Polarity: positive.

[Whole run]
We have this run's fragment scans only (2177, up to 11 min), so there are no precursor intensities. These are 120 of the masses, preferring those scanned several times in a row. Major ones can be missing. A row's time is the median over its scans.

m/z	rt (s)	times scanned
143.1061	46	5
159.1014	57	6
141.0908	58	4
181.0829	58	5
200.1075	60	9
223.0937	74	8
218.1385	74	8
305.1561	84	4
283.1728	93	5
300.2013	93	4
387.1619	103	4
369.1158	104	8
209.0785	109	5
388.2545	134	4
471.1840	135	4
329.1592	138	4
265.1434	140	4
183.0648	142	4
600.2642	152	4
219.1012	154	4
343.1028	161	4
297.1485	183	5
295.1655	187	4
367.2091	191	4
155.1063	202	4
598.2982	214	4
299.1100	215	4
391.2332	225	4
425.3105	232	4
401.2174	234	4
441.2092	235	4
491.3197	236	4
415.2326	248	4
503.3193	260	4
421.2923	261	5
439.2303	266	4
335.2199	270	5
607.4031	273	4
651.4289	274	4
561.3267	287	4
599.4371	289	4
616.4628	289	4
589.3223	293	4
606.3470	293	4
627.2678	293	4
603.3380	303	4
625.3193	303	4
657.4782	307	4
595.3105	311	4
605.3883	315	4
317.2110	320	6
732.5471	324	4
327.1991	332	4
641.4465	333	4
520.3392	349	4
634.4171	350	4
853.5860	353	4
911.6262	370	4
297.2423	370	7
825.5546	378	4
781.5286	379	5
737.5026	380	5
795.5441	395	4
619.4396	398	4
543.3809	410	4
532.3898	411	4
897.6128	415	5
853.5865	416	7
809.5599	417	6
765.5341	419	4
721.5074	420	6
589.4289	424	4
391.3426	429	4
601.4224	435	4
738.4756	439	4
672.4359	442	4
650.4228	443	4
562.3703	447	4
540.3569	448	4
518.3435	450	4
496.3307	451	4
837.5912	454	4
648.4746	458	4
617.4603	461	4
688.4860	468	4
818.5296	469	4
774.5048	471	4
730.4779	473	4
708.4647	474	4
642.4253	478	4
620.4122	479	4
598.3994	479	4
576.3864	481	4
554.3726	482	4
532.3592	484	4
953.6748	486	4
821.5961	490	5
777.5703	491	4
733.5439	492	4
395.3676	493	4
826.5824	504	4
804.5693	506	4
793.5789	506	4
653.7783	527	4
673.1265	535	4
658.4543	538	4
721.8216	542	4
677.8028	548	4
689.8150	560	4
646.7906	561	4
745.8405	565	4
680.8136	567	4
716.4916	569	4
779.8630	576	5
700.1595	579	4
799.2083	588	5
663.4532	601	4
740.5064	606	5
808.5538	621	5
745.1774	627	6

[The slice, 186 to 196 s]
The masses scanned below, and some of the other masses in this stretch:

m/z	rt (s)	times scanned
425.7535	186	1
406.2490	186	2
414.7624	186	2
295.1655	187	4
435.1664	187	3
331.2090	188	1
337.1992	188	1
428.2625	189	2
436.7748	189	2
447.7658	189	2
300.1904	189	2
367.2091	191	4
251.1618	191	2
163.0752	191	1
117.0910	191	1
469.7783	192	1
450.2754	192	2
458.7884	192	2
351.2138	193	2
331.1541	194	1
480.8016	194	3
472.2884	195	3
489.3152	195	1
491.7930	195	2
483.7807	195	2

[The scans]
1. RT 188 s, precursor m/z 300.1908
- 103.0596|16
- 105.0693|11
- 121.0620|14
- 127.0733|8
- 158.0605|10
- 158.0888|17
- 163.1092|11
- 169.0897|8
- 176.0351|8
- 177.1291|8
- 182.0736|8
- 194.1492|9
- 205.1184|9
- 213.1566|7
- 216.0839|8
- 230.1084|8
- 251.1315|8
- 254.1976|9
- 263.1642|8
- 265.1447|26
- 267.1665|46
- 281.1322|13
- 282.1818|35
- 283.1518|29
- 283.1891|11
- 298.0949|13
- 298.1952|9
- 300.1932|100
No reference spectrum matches. No formula scored well. By mass alone: 105.0693 C8H9+.

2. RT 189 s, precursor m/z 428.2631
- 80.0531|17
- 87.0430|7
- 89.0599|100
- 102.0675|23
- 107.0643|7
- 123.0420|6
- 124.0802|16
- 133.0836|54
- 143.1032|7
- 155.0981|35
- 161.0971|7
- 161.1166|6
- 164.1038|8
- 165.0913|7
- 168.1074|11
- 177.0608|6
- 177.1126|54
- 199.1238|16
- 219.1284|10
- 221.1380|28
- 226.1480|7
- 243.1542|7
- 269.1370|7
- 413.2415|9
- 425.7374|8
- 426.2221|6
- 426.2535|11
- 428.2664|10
Ion formula probably C22H38NO7+. A better scan would help confirm this. (p = 0.81).
Annotated peaks:
- 87.0430: C4H7O2+
- 89.0599: C4H9O2+
- 161.1166: C8H17O3+
- 165.0913: C10H13O2+
- 177.1126: C8H17O4+
- 221.1380: C10H21O5+
- 269.1370: C14H21O5+
- 428.2664: C22H38NO7+ (precursor)

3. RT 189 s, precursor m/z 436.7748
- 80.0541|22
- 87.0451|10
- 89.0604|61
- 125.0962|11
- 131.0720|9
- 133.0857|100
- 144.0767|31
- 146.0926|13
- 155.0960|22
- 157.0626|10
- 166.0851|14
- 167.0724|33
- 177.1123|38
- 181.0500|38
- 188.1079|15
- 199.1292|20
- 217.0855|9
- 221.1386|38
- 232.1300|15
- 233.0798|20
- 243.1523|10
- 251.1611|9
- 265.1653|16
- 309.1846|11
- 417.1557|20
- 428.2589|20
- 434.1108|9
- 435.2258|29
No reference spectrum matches. No formula scored well. By mass alone: 133.0857 C6H13O3+, 125.0962 C8H13O+.

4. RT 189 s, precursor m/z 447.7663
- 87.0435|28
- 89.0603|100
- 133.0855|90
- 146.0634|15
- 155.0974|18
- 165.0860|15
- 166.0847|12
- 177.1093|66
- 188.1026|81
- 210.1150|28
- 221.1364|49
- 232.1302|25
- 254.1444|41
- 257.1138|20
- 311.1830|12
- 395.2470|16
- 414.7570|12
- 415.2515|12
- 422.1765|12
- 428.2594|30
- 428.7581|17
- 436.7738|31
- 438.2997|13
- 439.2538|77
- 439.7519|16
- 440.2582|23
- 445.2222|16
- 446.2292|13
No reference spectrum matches. No formula scored well. By mass alone: 89.0603 C4H9O2+, 87.0435 C4H7O2+.

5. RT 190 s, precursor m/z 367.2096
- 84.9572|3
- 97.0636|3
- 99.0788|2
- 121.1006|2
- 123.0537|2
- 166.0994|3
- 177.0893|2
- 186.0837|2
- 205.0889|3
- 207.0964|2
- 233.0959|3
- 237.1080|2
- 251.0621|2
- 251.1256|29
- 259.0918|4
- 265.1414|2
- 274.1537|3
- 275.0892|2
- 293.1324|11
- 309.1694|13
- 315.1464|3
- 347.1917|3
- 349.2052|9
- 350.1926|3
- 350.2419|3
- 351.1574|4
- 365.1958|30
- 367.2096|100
Ion formula probably C18H32NaO6+. A better scan would help confirm this.

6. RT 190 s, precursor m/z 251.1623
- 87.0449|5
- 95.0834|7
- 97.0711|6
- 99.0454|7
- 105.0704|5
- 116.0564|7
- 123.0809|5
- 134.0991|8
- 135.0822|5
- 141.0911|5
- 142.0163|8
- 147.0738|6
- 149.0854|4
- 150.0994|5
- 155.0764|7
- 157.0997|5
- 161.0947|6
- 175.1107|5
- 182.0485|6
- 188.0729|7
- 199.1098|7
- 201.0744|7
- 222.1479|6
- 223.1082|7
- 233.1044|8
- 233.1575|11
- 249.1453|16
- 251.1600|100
Ion formula probably C13H24NaO3+. A better scan would help confirm this.

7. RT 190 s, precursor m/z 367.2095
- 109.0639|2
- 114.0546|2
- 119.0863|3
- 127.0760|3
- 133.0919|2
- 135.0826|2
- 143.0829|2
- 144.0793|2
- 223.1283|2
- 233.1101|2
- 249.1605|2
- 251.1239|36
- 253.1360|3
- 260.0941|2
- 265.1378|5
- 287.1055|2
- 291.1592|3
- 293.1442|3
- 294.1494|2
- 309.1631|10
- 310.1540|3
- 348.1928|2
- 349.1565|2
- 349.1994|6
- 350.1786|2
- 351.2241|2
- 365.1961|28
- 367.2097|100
The ion is C18H32NaO6+. A better scan would help confirm this.

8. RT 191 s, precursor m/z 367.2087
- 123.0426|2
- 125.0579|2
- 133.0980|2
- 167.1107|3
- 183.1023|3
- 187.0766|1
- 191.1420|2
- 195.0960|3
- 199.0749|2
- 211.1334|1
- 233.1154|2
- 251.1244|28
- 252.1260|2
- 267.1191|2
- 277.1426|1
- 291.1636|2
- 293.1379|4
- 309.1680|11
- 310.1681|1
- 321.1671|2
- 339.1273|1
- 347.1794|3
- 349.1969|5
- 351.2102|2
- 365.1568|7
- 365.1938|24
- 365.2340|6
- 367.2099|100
Ion formula probably C18H32NaO6+.

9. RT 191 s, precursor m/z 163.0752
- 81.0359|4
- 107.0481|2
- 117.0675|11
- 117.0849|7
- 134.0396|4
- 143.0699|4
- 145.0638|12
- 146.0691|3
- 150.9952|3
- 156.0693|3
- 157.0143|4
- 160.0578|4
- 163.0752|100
Ion C10H11O2+, likely [M+H]+ of C10H10O2; structure open.

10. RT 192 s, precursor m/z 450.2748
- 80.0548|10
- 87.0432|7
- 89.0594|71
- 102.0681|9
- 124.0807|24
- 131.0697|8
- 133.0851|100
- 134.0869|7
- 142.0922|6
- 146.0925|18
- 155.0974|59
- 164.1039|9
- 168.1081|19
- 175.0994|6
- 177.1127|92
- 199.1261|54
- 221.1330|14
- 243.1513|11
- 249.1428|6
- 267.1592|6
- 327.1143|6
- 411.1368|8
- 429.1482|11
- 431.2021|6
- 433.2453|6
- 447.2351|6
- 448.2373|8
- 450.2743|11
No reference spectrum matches. No formula scored well. By mass alone: 89.0594 C4H9O2+, 87.0432 C4H7O2+.

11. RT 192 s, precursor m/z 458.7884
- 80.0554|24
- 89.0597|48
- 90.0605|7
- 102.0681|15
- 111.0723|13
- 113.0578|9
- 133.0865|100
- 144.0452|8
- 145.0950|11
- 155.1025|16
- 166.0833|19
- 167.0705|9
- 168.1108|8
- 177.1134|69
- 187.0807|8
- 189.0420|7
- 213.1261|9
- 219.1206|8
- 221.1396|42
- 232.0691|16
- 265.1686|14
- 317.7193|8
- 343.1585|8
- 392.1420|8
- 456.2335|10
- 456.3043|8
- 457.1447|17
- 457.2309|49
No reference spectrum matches. No formula scored well. By mass alone: 167.0705 C9H11O3+, 89.0597 C4H9O2+.

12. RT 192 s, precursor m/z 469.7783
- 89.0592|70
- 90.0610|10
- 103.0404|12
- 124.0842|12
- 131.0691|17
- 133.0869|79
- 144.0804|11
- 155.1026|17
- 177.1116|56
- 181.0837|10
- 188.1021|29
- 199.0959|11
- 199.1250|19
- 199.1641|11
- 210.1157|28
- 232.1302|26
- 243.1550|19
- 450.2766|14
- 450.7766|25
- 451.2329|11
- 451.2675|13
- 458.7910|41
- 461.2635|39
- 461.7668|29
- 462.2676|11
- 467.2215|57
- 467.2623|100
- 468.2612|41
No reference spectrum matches. No formula scored well. By mass alone: 144.0804 C10H10N+, 89.0592 C4H9O2+.

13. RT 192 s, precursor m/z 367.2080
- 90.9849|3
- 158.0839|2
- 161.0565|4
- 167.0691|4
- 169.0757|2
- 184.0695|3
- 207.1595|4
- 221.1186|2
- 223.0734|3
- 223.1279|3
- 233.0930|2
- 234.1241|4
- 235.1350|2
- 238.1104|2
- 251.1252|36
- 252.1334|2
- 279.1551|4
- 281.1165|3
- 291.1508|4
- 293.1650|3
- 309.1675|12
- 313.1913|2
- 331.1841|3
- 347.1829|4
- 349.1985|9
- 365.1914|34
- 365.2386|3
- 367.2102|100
The ion is C18H32NaO6+. A better scan would help confirm this. (p = 0.90).
Annotated peaks:
- 161.0565: C8H10NaO2+
- 167.0691: C9H11O3+
- 207.1595: C10H23O4+
- 251.1252: C12H20NaO4+
- 279.1551: C14H24NaO4+ (C4H8O2 lost)
- 349.1985: C18H30NaO5+ (H2O lost)
- 367.2102: C18H32NaO6+ (precursor)

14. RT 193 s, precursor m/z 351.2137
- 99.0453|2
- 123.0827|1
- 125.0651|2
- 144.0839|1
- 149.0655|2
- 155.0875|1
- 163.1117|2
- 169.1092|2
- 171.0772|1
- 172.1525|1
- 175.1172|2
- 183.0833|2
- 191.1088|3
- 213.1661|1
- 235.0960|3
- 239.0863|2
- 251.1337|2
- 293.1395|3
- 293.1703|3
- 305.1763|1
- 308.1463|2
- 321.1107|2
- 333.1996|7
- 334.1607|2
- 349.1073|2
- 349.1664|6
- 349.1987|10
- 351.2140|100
Ion formula probably C18H32NaO5+. The call may need more than this one scan.

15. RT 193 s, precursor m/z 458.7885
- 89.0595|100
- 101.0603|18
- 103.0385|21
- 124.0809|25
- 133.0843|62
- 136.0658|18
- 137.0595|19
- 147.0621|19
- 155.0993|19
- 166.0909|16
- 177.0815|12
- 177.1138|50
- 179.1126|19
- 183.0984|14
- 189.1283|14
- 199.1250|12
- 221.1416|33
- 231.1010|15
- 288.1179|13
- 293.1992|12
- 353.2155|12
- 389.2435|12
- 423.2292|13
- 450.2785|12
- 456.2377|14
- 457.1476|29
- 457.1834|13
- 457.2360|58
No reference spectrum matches. No formula scored well. By mass alone: 103.0385 C4H7O3+, 101.0603 C5H9O2+, 89.0595 C4H9O2+.

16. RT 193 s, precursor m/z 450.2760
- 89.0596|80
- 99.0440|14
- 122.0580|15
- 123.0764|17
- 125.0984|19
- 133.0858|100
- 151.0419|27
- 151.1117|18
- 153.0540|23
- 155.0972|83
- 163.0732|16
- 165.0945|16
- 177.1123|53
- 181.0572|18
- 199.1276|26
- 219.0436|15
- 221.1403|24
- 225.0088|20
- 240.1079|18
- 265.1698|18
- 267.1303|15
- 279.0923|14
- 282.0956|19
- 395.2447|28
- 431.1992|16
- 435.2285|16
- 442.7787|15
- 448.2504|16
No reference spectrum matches. No formula scored well. By mass alone: 151.1117 C10H15O+, 133.0858 C6H13O3+, 99.0440 C5H7O2+, 89.0596 C4H9O2+.

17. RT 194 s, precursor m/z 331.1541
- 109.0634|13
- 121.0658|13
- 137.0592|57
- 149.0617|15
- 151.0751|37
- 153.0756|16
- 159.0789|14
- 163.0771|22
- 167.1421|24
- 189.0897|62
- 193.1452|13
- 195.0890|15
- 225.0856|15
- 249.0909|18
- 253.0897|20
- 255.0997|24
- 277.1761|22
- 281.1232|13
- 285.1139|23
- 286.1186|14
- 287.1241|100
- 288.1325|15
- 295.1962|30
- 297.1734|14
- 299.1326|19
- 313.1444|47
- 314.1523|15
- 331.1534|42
The ion is C19H23O5+.

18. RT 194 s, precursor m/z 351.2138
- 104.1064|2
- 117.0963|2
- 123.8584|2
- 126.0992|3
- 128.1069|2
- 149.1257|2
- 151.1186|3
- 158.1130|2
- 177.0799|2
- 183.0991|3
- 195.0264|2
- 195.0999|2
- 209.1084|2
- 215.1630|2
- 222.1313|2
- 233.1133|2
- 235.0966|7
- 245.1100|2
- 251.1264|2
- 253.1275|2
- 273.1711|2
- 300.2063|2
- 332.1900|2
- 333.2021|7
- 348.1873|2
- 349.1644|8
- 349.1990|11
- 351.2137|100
Ion formula probably C18H32NaO5+. The call may need more than this one scan.

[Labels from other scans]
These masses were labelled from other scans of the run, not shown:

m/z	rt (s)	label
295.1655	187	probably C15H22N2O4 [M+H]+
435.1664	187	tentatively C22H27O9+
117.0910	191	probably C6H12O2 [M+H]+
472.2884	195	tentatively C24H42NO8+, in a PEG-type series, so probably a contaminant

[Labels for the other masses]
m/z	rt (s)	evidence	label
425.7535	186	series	probably an ethoxylated polymer, in a series with steps of C2H4O
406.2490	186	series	probably an ethoxylated polymer, in a series with steps of C2H4O
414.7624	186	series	probably an ethoxylated polymer, in a series with steps of C2H4O
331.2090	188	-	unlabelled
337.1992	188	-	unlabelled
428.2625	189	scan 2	tentatively C22H38NO7+, in a PEG-type series, so probably a contaminant
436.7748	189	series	probably an ethoxylated polymer, in a series with steps of C2H4O
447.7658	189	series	probably an ethoxylated polymer, in a series with steps of C2H4O
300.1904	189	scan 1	unlabelled
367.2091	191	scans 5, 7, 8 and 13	tentatively C18H32NaO6+
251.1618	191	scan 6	tentatively C13H24NaO3+
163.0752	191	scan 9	probably C10H10O2 [M+H]+
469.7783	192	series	probably an ethoxylated polymer, in a series with steps of C2H4O
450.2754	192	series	probably an ethoxylated polymer, in a series with steps of C2H4O
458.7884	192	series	probably an ethoxylated polymer, in a series with steps of C2H4O
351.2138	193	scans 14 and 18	tentatively C18H32NaO5+
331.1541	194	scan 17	probably C19H23O5+
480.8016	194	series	probably an ethoxylated polymer, in a series with steps of C2H4O
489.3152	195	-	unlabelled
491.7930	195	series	probably an ethoxylated polymer, in a series with steps of C2H4O
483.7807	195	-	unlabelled